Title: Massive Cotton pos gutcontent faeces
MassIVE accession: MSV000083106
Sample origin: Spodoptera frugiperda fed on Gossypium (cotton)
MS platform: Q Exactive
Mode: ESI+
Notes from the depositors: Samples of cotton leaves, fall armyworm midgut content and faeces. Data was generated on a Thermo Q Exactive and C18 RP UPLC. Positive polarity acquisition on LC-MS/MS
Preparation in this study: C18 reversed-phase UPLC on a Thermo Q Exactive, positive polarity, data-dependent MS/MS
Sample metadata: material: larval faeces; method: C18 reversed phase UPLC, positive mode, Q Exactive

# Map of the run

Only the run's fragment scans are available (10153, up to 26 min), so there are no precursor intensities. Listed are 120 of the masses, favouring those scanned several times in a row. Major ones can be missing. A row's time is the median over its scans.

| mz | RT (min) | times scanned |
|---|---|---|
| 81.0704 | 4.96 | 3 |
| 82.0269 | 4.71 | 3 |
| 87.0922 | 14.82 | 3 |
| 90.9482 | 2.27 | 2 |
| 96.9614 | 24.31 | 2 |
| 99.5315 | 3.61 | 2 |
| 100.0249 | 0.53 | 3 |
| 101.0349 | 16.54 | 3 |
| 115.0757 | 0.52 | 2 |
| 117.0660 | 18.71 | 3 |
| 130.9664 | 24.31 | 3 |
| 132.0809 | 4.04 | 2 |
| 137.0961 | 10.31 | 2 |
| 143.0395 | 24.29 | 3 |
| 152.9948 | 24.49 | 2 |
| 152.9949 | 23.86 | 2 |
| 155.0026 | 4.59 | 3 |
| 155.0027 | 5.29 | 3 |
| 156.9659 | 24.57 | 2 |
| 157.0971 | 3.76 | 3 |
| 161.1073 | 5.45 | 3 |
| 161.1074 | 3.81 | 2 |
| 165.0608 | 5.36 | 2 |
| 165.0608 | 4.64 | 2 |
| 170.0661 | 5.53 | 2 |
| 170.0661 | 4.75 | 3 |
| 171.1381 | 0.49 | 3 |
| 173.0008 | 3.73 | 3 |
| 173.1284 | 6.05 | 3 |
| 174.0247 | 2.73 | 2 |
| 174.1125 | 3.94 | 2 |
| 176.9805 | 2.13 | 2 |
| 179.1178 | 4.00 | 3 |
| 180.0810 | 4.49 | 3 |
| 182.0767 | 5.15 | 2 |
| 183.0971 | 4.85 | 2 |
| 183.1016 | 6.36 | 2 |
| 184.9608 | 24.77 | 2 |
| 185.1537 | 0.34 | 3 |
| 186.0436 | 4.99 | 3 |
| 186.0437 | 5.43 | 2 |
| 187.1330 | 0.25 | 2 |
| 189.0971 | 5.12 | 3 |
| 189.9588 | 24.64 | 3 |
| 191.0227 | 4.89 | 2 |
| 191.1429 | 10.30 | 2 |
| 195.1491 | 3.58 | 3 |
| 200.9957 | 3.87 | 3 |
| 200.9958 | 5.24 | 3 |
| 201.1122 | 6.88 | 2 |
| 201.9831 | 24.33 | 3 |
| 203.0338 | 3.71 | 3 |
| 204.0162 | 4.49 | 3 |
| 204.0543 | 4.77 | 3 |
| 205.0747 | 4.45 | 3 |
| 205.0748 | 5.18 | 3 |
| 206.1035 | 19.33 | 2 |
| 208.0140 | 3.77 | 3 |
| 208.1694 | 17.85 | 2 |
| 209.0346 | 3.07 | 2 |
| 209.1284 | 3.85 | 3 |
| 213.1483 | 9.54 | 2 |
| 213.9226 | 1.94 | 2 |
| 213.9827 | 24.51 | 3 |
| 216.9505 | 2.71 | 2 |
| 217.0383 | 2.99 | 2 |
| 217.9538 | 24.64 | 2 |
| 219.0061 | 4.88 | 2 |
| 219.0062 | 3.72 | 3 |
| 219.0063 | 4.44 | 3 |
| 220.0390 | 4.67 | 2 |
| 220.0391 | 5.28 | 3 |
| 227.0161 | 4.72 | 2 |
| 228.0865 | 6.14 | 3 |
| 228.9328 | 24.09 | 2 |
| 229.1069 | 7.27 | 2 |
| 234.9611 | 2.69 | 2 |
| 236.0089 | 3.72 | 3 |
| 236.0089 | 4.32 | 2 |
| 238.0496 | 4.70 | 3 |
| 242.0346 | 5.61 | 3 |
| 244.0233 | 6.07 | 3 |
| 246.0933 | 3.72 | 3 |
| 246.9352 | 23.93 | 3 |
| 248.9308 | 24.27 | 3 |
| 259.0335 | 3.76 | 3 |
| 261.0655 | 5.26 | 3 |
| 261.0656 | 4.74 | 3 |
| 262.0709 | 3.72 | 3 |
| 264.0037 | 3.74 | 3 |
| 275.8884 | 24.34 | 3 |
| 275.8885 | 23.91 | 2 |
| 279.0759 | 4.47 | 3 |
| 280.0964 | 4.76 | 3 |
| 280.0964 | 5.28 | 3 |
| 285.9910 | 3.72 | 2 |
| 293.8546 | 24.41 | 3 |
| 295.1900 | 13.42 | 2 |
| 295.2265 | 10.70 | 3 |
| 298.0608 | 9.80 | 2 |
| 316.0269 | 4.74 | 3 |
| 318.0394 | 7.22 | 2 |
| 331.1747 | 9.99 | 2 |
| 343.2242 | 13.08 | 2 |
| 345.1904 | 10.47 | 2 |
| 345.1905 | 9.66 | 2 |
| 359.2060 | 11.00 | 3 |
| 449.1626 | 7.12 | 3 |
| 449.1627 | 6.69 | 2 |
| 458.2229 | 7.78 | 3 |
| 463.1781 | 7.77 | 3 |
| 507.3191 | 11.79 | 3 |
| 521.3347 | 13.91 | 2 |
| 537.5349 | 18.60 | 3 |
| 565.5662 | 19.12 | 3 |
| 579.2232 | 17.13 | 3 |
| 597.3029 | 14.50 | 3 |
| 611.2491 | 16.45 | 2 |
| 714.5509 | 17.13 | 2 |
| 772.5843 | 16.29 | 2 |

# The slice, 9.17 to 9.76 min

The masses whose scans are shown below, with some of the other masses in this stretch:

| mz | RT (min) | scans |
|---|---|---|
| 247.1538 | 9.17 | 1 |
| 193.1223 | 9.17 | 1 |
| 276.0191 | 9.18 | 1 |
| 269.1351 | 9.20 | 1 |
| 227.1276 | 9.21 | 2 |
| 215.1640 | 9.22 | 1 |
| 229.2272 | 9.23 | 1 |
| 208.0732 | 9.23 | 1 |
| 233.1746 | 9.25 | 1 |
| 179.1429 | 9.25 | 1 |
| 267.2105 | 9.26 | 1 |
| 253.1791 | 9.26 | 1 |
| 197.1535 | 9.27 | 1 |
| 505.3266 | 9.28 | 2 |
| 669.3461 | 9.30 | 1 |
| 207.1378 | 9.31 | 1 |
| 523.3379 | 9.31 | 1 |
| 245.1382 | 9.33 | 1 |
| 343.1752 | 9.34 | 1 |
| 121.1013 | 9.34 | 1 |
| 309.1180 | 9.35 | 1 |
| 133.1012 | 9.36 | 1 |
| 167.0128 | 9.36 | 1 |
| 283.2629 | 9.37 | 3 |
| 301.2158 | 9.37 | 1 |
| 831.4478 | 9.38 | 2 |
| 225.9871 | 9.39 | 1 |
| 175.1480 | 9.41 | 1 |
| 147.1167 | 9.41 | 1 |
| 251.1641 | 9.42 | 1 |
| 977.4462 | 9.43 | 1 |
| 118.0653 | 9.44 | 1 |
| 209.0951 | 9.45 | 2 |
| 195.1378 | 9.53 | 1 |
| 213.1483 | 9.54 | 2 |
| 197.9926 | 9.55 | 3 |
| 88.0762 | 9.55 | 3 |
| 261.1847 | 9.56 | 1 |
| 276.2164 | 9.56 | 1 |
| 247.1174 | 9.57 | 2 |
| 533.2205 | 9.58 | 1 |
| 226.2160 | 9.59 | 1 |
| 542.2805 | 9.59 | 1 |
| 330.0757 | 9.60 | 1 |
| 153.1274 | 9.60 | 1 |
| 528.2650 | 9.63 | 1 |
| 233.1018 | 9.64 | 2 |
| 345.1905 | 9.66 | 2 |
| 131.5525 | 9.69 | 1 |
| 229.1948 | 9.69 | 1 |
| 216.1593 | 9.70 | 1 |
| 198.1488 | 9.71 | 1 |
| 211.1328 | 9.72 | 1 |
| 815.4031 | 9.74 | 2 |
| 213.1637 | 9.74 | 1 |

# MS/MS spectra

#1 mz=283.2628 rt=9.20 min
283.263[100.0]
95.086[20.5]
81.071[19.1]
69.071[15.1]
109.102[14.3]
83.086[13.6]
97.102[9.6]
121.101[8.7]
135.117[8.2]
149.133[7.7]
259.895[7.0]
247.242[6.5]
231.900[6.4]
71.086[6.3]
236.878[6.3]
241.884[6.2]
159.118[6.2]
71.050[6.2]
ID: Ion formula C18H35O2+; adduct and structure open.
Peaks: 69.071: C5H9+; 71.050: C4H7O+; 71.086: C5H11+; 81.071: C6H9+; 83.086: C6H11+; 95.086: C7H11+ (loss of C11H24O2); 97.102: C7H13+ (loss of C11H22O2); 109.102: C8H13+ (loss of C10H22O2); 121.101: C9H13+; 135.117: C10H15+; 149.133: C11H17+; 283.263: precursor

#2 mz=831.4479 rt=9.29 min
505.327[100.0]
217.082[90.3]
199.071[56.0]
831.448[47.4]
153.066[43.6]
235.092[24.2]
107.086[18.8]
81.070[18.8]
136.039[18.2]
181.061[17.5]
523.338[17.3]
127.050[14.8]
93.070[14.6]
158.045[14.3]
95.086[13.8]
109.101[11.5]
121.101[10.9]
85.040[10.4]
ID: Fragments with one fitting formula: 153.066 C7H9N2O2+, 127.050 C5H7N2O2+, 121.101 C9H13+, 109.101 C8H13+, 107.086 C8H11+, 95.086 C7H11+, 93.070 C7H9+, 85.040 C3H5N2O+, 81.070 C6H9+.

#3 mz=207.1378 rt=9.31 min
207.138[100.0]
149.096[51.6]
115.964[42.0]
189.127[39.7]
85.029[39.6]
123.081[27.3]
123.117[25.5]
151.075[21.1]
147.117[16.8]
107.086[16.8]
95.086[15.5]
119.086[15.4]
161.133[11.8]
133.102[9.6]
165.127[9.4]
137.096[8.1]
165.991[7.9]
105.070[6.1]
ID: Ion formula C13H19O2+; adduct and structure open.
Peaks: 85.029: C4H5O2+ (loss of C9H14); 95.086: C7H11+ (loss of C6H8O2); 105.070: C8H9+ (loss of C5H10O2); 107.086: C8H11+ (loss of C5H8O2); 119.086: C9H11+ (loss of C4H8O2); 123.081: C8H11O+ (loss of C5H8O); 123.117: C9H15+ (loss of C4H4O2); 133.102: C10H13+ (loss of C3H6O2); 137.096: C9H13O+ (loss of C4H6O); 147.117: C11H15+ (loss of C2H4O2); 149.096: C10H13O+ (loss of C3H6O); 151.075: C9H11O2+ (loss of C4H8); 161.133: C12H17+ (loss of CH2O2); 165.127: C11H17O+ (loss of C2H2O); 189.127: C13H17O+ (loss of H2O); 207.138: precursor

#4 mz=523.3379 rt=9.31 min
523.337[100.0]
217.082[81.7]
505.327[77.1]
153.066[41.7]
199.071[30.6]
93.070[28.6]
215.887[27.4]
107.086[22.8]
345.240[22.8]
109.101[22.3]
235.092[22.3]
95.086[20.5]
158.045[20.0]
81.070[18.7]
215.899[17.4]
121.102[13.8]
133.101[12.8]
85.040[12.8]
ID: Ion formula probably C28H47N2O7+.
Peaks: 81.070: C6H9+; 85.040: C3H5N2O+; 93.070: C7H9+; 95.086: C7H11+; 107.086: C8H11+; 109.101: C8H13+; 121.102: C9H13+; 133.101: C10H13+; 153.066: C7H9N2O2+; 158.045: C6H8NO4+; 199.071: C8H11N2O4+; 217.082: C8H13N2O5+; 345.240: C17H33N2O5+ (loss of C11H14O2); 505.327: C28H45N2O6+ (loss of H2O); 523.337: precursor

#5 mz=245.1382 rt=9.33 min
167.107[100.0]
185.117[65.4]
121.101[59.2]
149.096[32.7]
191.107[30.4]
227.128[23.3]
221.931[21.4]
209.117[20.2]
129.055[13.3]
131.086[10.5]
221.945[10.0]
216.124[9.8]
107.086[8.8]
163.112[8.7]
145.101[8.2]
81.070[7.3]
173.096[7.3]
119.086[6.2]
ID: Ion C12H21O5+, likely [M+H]+ of C12H20O5; structure open.
Possible structures for C12H20O5 [M+H]+ (probability): 6-[5-(carboxymethyl)oxolan-2-yl]hexanoic acid, O=C(O)CCCCCC1CCC(CC(=O)O)O1, p=0.11; not listed, p=0.89
Peaks: 81.070: C6H9+ (loss of C6H12O5); 107.086: C8H11+ (loss of C4H10O5); 119.086: C9H11+; 121.101: C9H13+ (loss of C3H8O5); 129.055: C6H9O3+ (loss of C6H12O2); 131.086: C10H11+; 145.101: C11H13+; 149.096: C10H13O+; 163.112: C11H15O+; 167.107: C10H15O2+ (loss of C2H6O3); 173.096: C12H13O+; 185.117: C10H17O3+ (loss of C2H4O2); 191.107: C12H15O2+ (loss of 3 H2O); 209.117: C12H17O3+ (loss of 2 H2O); 227.128: C12H19O4+ (loss of H2O)

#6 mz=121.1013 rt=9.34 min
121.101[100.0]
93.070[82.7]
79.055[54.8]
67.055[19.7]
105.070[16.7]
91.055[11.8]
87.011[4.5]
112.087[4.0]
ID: Ion formula C9H13+; adduct and structure open.
Peaks: 67.055: C5H7+ (loss of C4H6); 79.055: C6H7+ (loss of C3H6); 91.055: C7H7+ (loss of C2H6); 93.070: C7H9+ (loss of C2H4); 105.070: C8H9+ (loss of CH4); 121.101: precursor

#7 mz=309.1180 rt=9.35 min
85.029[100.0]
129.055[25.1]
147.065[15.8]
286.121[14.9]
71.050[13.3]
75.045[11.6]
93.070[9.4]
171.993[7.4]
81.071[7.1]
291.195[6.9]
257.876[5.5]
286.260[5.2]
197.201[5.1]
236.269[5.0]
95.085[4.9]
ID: Ion formula probably C12H21O9+.
Possible structures for C12H22O10 [M+H-H2O]+ (probability): Neohesperidose, CC1OC(OC2C(O)OC(CO)C(O)C2O)C(O)C(O)C1O, p=0.20; Robinose, CC1OC(OCC2OC(O)C(O)C(O)C2O)C(O)C(O)C1O, p=0.13; beta-Fucp-(1->3)-Glcp, CC1OC(OC2C(O)C(O)OC(CO)C2O)C(O)C(O)C1O, p=0.07; not listed, p=0.60
Peaks: 71.050: C4H7O+; 75.045: C3H7O2+; 81.071: C6H9+; 85.029: C4H5O2+; 93.070: C7H9+; 95.085: C7H11+; 129.055: C6H9O3+ (loss of C6H12O6); 147.065: C6H11O4+ (loss of C6H10O5)

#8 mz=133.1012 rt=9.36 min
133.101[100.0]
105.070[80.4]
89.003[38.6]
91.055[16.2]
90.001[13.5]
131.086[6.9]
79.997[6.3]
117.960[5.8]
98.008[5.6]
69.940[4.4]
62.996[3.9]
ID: Ion formula C10H13+; adduct and structure open.
Peaks: 91.055: C7H7+ (loss of C3H6); 105.070: C8H9+ (loss of C2H4); 133.101: precursor

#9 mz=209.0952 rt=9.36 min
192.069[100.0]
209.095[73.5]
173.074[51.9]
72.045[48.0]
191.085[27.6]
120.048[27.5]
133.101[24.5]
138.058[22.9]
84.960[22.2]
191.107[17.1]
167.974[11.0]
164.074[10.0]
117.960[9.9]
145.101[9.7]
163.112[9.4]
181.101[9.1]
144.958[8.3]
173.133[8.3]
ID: Ion formula probably C7H17N2O3S+. The call may need more than this one scan.
Peaks: 72.045: C3H6NO+ (loss of C4H11NO2S); 120.048: C4H10NOS+ (loss of C3H7NO2); 138.058: C4H12NO2S+ (loss of C3H5NO); 164.074: C6H14NO2S+ (loss of CH3NO); 173.074: C7H13N2OS+ (loss of 2 H2O); 181.101: C6H17N2O2S+ (loss of CO); 191.085: C7H15N2O2S+ (loss of H2O); 192.069: C7H14NO3S+ (loss of NH3); 209.095: precursor

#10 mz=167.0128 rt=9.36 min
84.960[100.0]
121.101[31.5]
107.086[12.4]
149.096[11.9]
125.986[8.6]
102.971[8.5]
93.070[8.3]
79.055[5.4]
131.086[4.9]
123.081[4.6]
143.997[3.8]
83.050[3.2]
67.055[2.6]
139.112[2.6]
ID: Not annotated.

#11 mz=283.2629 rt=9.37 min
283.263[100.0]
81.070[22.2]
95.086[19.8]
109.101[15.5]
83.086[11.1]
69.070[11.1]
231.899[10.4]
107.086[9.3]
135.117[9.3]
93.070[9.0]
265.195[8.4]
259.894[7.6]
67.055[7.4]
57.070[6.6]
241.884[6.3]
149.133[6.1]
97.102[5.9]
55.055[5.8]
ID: Ion formula C18H35O2+; adduct and structure open.
Peaks: 55.055: C4H7+; 57.070: C4H9+; 67.055: C5H7+; 69.070: C5H9+; 81.070: C6H9+; 83.086: C6H11+; 93.070: C7H9+; 95.086: C7H11+ (loss of C11H24O2); 97.102: C7H13+ (loss of C11H22O2); 107.086: C8H11+; 109.101: C8H13+ (loss of C10H22O2); 135.117: C10H15+; 149.133: C11H17+; 283.263: precursor

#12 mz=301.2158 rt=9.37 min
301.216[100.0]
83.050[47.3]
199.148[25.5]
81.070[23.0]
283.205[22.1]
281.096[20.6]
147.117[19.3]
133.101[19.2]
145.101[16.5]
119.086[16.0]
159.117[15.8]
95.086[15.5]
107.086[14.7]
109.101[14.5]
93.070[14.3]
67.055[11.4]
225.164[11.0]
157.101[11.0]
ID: Ion formula C20H29O2+; adduct and structure open.
Peaks: 67.055: C5H7+; 81.070: C6H9+; 83.050: C5H7O+; 93.070: C7H9+; 95.086: C7H11+; 107.086: C8H11+ (loss of C12H18O2); 109.101: C8H13+ (loss of C12H16O2); 119.086: C9H11+ (loss of C11H18O2); 133.101: C10H13+ (loss of C10H16O2); 145.101: C11H13+ (loss of C9H16O2); 147.117: C11H15+ (loss of C9H14O2); 157.101: C12H13+ (loss of C8H16O2); 159.117: C12H15+ (loss of C8H14O2); 199.148: C15H19+ (loss of C5H10O2); 225.164: C17H21+ (loss of C3H8O2); 283.205: C20H27O+ (loss of H2O); 301.216: precursor

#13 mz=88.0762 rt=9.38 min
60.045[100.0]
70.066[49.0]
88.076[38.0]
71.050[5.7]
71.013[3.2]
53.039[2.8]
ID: Ion C4H10NO+, likely [M+H]+ of C4H9NO; structure open.
Possible structures for C4H9NO [M+H]+ (probability): N-ethylacetamide, CCNC(C)=O, p=0.43; 3-methylazetidin-2-ol, CC1CNC1O, p=0.06; 1-methylazetidin-2-ol, CN1CCC1O, p=0.06; 2-methylazetidin-2-ol, CC1(O)CCN1, p=0.04; not listed, p=0.41
Peaks: 60.045: C2H6NO+ (loss of C2H4); 70.066: C4H8N+ (loss of H2O); 71.050: C4H7O+ (loss of NH3); 88.076: precursor

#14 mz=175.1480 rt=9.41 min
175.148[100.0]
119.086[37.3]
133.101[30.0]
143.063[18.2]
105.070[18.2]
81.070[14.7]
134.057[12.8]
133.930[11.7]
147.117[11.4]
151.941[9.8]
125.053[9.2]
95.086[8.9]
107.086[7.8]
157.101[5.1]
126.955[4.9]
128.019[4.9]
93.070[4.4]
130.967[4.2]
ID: Ion formula C13H19+; adduct and structure open.
Peaks: 81.070: C6H9+ (loss of C7H10); 93.070: C7H9+ (loss of C6H10); 95.086: C7H11+ (loss of C6H8); 105.070: C8H9+ (loss of C5H10); 107.086: C8H11+ (loss of C5H8); 119.086: C9H11+ (loss of C4H8); 133.101: C10H13+ (loss of C3H6); 147.117: C11H15+ (loss of C2H4); 175.148: precursor

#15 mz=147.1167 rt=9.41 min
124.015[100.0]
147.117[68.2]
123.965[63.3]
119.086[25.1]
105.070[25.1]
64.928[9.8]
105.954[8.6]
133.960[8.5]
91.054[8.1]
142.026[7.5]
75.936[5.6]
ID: Ion formula probably C11H15+. Much of the strong signal is not assigned to this ion.

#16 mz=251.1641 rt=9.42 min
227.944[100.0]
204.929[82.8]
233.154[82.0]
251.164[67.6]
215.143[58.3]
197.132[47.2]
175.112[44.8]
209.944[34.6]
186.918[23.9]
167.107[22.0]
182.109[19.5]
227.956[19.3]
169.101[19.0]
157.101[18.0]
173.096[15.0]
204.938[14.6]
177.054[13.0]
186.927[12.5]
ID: Ion formula C15H23O3+; adduct and structure open.

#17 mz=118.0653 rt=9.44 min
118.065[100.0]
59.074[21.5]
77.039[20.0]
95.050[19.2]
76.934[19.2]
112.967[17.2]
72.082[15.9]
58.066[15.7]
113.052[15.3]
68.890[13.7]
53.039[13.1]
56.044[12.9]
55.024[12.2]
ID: Ion formula probably C8H8N+. Another ion of the same compound would help confirm this.

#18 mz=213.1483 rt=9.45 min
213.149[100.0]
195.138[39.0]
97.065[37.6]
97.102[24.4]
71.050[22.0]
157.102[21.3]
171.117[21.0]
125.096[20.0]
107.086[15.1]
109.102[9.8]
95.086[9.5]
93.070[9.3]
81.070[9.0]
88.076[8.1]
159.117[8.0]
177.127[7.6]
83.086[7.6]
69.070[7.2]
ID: Ion formula C12H21O3+; adduct and structure open.
Peaks: 69.070: C5H9+ (loss of C7H12O3); 71.050: C4H7O+ (loss of C8H14O2); 81.070: C6H9+ (loss of C6H12O3); 83.086: C6H11+ (loss of C6H10O3); 93.070: C7H9+ (loss of C5H12O3); 95.086: C7H11+ (loss of C5H10O3); 97.065: C6H9O+ (loss of C6H12O2); 97.102: C7H13+ (loss of C5H8O3); 107.086: C8H11+ (loss of C4H10O3); 109.102: C8H13+ (loss of C4H8O3); 125.096: C8H13O+ (loss of C4H8O2); 159.117: C12H15+ (loss of 3 H2O); 177.127: C12H17O+ (loss of 2 H2O); 195.138: C12H19O2+ (loss of H2O); 213.149: precursor

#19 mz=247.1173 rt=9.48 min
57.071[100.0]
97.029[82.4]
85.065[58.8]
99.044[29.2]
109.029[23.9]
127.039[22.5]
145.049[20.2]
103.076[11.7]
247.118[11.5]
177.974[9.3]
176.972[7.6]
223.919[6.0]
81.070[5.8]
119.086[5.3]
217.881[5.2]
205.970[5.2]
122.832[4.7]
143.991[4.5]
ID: Ion formula C11H19O6+; adduct and structure open.
Peaks: 57.071: C4H9+ (loss of C7H10O6); 81.070: C6H9+ (loss of C5H10O6); 85.065: C5H9O+ (loss of C6H10O5); 97.029: C5H5O2+ (loss of C6H14O4); 99.044: C5H7O2+ (loss of C6H12O4); 103.076: C5H11O2+ (loss of C6H8O4); 109.029: C6H5O2+; 119.086: C9H11+; 127.039: C6H7O3+ (loss of C5H12O3); 145.049: C6H9O4+ (loss of C5H10O2); 247.118: precursor

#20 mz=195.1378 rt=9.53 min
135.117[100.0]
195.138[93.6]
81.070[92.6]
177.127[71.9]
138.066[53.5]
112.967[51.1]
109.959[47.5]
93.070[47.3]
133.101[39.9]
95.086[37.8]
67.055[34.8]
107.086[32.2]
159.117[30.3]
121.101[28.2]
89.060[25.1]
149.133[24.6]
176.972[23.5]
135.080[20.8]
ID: Ion formula C12H19O2+; adduct and structure open.
Peaks: 67.055: C5H7+ (loss of C7H12O2); 81.070: C6H9+ (loss of C6H10O2); 93.070: C7H9+ (loss of C5H10O2); 95.086: C7H11+ (loss of C5H8O2); 107.086: C8H11+ (loss of C4H8O2); 121.101: C9H13+ (loss of C3H6O2); 133.101: C10H13+ (loss of C2H6O2); 135.080: C9H11O+ (loss of C3H8O); 135.117: C10H15+ (loss of C2H4O2); 149.133: C11H17+ (loss of CH2O2); 159.117: C12H15+ (loss of 2 H2O); 177.127: C12H17O+ (loss of H2O); 195.138: precursor

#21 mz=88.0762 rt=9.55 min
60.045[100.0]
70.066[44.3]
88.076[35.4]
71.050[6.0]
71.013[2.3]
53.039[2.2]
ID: Ion C4H10NO+, likely [M+H]+ of C4H9NO; structure open.
Possible structures for C4H9NO [M+H]+ (probability): N-ethylacetamide, CCNC(C)=O, p=0.43; 3-methylazetidin-2-ol, CC1CNC1O, p=0.06; 1-methylazetidin-2-ol, CN1CCC1O, p=0.06; 2-methylazetidin-2-ol, CC1(O)CCN1, p=0.04; not listed, p=0.41
Peaks: 60.045: C2H6NO+ (loss of C2H4); 70.066: C4H8N+ (loss of H2O); 71.050: C4H7O+ (loss of NH3); 88.076: precursor

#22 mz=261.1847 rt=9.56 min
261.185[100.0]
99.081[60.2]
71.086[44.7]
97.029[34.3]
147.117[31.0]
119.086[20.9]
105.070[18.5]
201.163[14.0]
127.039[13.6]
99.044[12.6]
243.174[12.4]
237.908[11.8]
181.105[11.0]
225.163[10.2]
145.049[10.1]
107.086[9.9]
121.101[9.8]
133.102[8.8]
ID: Ion formula C17H25O2+; adduct and structure open.
Peaks: 71.086: C5H11+ (loss of C12H14O2); 97.029: C5H5O2+ (loss of C12H20); 99.044: C5H7O2+ (loss of C12H18); 99.081: C6H11O+ (loss of C11H14O); 105.070: C8H9+ (loss of C9H16O2); 107.086: C8H11+ (loss of C9H14O2); 119.086: C9H11+ (loss of C8H14O2); 121.101: C9H13+ (loss of C8H12O2); 133.102: C10H13+ (loss of C7H12O2); 147.117: C11H15+ (loss of C6H10O2); 201.163: C15H21+ (loss of C2H4O2); 225.163: C17H21+ (loss of 2 H2O); 243.174: C17H23O+ (loss of H2O); 261.185: precursor

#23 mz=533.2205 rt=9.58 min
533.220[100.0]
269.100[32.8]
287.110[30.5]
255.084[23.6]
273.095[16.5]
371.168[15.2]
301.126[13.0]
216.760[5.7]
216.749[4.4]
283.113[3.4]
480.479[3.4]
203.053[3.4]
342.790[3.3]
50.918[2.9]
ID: Ion formula probably C22H38NaO13+. Another ion of the same compound would help confirm this.
Peaks: 203.053: C6H12NaO6+; 255.084: C10H16NaO6+; 269.100: C11H18NaO6+; 273.095: C10H18NaO7+; 283.113: C21H15O+; 287.110: C11H20NaO7+; 301.126: C12H22NaO7+; 371.168: C16H28NaO8+ (loss of C6H10O5); 533.220: precursor

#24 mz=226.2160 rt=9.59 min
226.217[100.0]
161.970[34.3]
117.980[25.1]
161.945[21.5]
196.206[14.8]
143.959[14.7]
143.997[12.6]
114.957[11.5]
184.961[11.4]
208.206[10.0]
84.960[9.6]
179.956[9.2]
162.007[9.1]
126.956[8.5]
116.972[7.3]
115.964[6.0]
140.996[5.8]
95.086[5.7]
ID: Ion formula probably C14H28NO+. The call may need more than this one scan. Much of the strong signal is not assigned to this ion.

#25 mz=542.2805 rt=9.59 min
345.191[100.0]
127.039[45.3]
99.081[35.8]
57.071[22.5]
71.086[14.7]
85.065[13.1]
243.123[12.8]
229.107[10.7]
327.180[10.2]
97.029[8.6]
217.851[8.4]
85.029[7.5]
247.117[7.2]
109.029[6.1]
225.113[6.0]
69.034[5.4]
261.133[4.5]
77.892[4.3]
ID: Ion C23H44NO13+, likely [M+NH4]+ of C23H40O13; structure open. Class: Saccharolipids.
Peaks: 57.071: C4H9+; 69.034: C4H5O+; 71.086: C5H11+; 85.029: C4H5O2+; 85.065: C5H9O+; 97.029: C5H5O2+; 99.081: C6H11O+; 109.029: C6H5O2+; 127.039: C6H7O3+; 225.113: C12H17O4+; 229.107: C11H17O5+; 243.123: C12H19O5+; 345.191: C17H29O7+ (loss of C6H15NO6)

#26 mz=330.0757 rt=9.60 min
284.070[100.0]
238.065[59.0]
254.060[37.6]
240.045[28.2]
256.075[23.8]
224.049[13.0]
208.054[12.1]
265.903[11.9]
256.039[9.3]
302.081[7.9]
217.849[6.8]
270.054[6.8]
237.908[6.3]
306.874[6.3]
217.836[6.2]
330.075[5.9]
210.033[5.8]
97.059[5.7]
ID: Candidate ion formulas, none certain: C12H16N3O6S+ 0.77. Top candidate: [M+H]+ of C12H15N3O6S. Assuming C12H16N3O6S+: assigned ions: 302.081 C11H16N3O5S+, 284.070 C11H14N3O4S+, 270.054 C10H12N3O4S+, 256.075 C10H14N3O3S+, 256.039 C9H10N3O4S+, 254.060 C10H12N3O3S+, 240.045 C9H10N3O3S+, 238.065 C10H12N3O2S+, 224.049 C9H10N3O2S+, 210.033 C8H8N3O2S+, 208.054 C9H10N3OS+. Losses from the precursor: CH2O2 to 284.070.

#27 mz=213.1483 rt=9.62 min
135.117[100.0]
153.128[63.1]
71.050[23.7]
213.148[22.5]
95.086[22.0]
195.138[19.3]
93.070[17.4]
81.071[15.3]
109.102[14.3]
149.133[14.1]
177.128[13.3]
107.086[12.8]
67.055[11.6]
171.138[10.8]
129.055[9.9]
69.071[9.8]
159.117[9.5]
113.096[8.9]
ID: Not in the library, but it fragments like 3-hydroxy-8-undecenoic acid (CCC=CCCCCC(O)CC(=O)O) offset by +12.0000 = +C. Ion C12H21O3+, neutral C12H20O3. The formula is firmer than the structure.
Peaks: 67.055: C5H7+ (loss of C7H14O3); 69.071: C5H9+ (loss of C7H12O3); 71.050: C4H7O+ (loss of C8H14O2); 81.071: C6H9+ (loss of C6H12O3); 93.070: C7H9+ (loss of C5H12O3); 95.086: C7H11+ (loss of C5H10O3); 107.086: C8H11+ (loss of C4H10O3); 109.102: C8H13+ (loss of C4H8O3); 135.117: C10H15+ (loss of C2H6O3); 149.133: C11H17+ (loss of CH2O2 + H2O); 153.128: C10H17O+ (loss of C2H4O2); 159.117: C12H15+ (loss of 3 H2O); 177.128: C12H17O+ (loss of 2 H2O); 195.138: C12H19O2+ (loss of H2O); 213.148: precursor

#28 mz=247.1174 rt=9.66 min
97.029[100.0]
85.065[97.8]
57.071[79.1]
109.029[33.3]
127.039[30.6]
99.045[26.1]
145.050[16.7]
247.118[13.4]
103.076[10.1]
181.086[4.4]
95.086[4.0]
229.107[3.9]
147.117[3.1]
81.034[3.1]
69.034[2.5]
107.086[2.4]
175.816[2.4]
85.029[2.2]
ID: Ion formula C11H19O6+; adduct and structure open.
Peaks: 57.071: C4H9+ (loss of C7H10O6); 85.065: C5H9O+ (loss of C6H10O5); 97.029: C5H5O2+ (loss of C6H14O4); 99.045: C5H7O2+ (loss of C6H12O4); 103.076: C5H11O2+ (loss of C6H8O4); 109.029: C6H5O2+; 127.039: C6H7O3+ (loss of C5H12O3); 145.050: C6H9O4+ (loss of C5H10O2); 181.086: C10H13O3+; 247.118: precursor

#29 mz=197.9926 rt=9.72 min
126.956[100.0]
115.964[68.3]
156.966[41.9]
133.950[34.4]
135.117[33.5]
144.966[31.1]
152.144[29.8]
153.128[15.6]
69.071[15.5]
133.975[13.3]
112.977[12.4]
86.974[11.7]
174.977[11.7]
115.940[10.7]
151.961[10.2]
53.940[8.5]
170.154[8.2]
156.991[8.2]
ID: Likely inorganic or metal-containing ion.

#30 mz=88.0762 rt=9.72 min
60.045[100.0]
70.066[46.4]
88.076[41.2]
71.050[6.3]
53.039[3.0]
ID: Ion C4H10NO+, likely [M+H]+ of C4H9NO; structure open.
Possible structures for C4H9NO [M+H]+ (probability): N-ethylacetamide, CCNC(C)=O, p=0.43; 3-methylazetidin-2-ol, CC1CNC1O, p=0.06; 1-methylazetidin-2-ol, CN1CCC1O, p=0.06; 2-methylazetidin-2-ol, CC1(O)CCN1, p=0.04; not listed, p=0.41
Peaks: 60.045: C2H6NO+ (loss of C2H4); 70.066: C4H8N+ (loss of H2O); 71.050: C4H7O+ (loss of NH3); 88.076: precursor

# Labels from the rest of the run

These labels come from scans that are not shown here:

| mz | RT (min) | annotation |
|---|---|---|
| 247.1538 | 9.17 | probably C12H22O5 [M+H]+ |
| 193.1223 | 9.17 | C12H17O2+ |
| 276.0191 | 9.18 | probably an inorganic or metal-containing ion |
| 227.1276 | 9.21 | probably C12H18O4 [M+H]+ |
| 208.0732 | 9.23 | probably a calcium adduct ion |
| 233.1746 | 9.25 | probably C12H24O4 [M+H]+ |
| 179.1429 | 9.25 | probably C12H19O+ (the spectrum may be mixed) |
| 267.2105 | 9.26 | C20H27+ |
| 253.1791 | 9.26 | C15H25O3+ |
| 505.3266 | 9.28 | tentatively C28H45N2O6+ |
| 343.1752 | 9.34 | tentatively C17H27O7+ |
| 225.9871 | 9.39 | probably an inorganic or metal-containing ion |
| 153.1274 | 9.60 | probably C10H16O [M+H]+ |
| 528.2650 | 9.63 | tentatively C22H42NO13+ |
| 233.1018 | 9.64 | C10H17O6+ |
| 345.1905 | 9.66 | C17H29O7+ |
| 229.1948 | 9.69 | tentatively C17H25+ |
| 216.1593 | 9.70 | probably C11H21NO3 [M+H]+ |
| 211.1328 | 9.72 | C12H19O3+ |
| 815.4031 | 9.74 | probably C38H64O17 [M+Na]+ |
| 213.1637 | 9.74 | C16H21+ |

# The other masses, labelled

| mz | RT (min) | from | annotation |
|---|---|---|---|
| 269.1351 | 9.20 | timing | probably [M+Na]+ of the molecule that gives 247.1538 (C12H22O5) |
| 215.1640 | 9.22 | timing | probably [M+H-H2O]+ of the molecule that gives 233.1746 (C12H24O4) |
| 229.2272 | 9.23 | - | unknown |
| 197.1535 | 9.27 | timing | probably [M+H-2H2O]+ of the molecule that gives 233.1746 (C12H24O4) |
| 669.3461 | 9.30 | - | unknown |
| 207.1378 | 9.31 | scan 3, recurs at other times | C13H19O2+ (perhaps background, or a peak's tail) |
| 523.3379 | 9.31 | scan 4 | tentatively C28H47N2O7+ |
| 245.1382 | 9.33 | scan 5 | probably C12H20O5 [M+H]+ |
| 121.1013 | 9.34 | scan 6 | C9H13+ |
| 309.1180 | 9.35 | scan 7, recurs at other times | tentatively C12H21O9+ (perhaps background, or a peak's tail) |
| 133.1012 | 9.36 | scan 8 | C10H13+ |
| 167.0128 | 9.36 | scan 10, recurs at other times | unknown (perhaps background, or a peak's tail) |
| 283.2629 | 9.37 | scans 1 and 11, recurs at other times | C18H35O2+ (perhaps background, or a peak's tail) |
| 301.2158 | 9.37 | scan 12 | C20H29O2+ |
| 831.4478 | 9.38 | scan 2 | unknown |
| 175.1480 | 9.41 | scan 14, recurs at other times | C13H19+ (perhaps background, or a peak's tail) |
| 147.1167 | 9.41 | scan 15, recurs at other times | tentatively C11H15+ (the spectrum may be mixed) (perhaps background, or a peak's tail) |
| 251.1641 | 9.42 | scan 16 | probably C15H23O3+ |
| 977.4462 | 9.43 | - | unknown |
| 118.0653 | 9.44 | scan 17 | tentatively C8H8N+ |
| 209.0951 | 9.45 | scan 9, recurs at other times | tentatively C7H17N2O3S+ (perhaps background, or a peak's tail) |
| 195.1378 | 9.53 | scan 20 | C12H19O2+ |
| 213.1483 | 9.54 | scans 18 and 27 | C12H21O3+ |
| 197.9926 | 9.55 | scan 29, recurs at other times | probably an inorganic or metal-containing ion (perhaps background, or a peak's tail) |
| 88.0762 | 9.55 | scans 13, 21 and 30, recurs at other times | probably C4H9NO [M+H]+ (perhaps background, or a peak's tail) |
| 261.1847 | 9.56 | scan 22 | C17H25O2+ |
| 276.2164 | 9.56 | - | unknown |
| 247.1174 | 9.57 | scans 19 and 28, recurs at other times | C11H19O6+ (perhaps background, or a peak's tail) |
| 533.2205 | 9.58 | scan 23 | tentatively C22H38NaO13+ |
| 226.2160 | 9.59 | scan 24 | tentatively C14H28NO+ (the spectrum may be mixed) |
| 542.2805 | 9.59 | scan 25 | probably C23H40O13 [M+NH4]+ |
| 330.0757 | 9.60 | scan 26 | unknown |
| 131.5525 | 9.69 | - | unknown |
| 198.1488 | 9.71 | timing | probably [M+H-H2O]+ of the molecule that gives 216.1593 (C11H21NO3) |

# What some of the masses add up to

- At 9.17 min, 2 masses probably come from one molecule, C12H22O5: 247.1538 [M+H]+ and 269.1351 [M+Na]+.
- At 9.25 min, 3 masses probably come from one molecule, C12H24O4: 233.1746 [M+H]+, 215.1640 [M+H-H2O]+ and 197.1535 [M+H-2H2O]+.
- At 9.70 min, 2 masses probably come from one molecule, C11H21NO3: 216.1593 [M+H]+ and 198.1488 [M+H-H2O]+.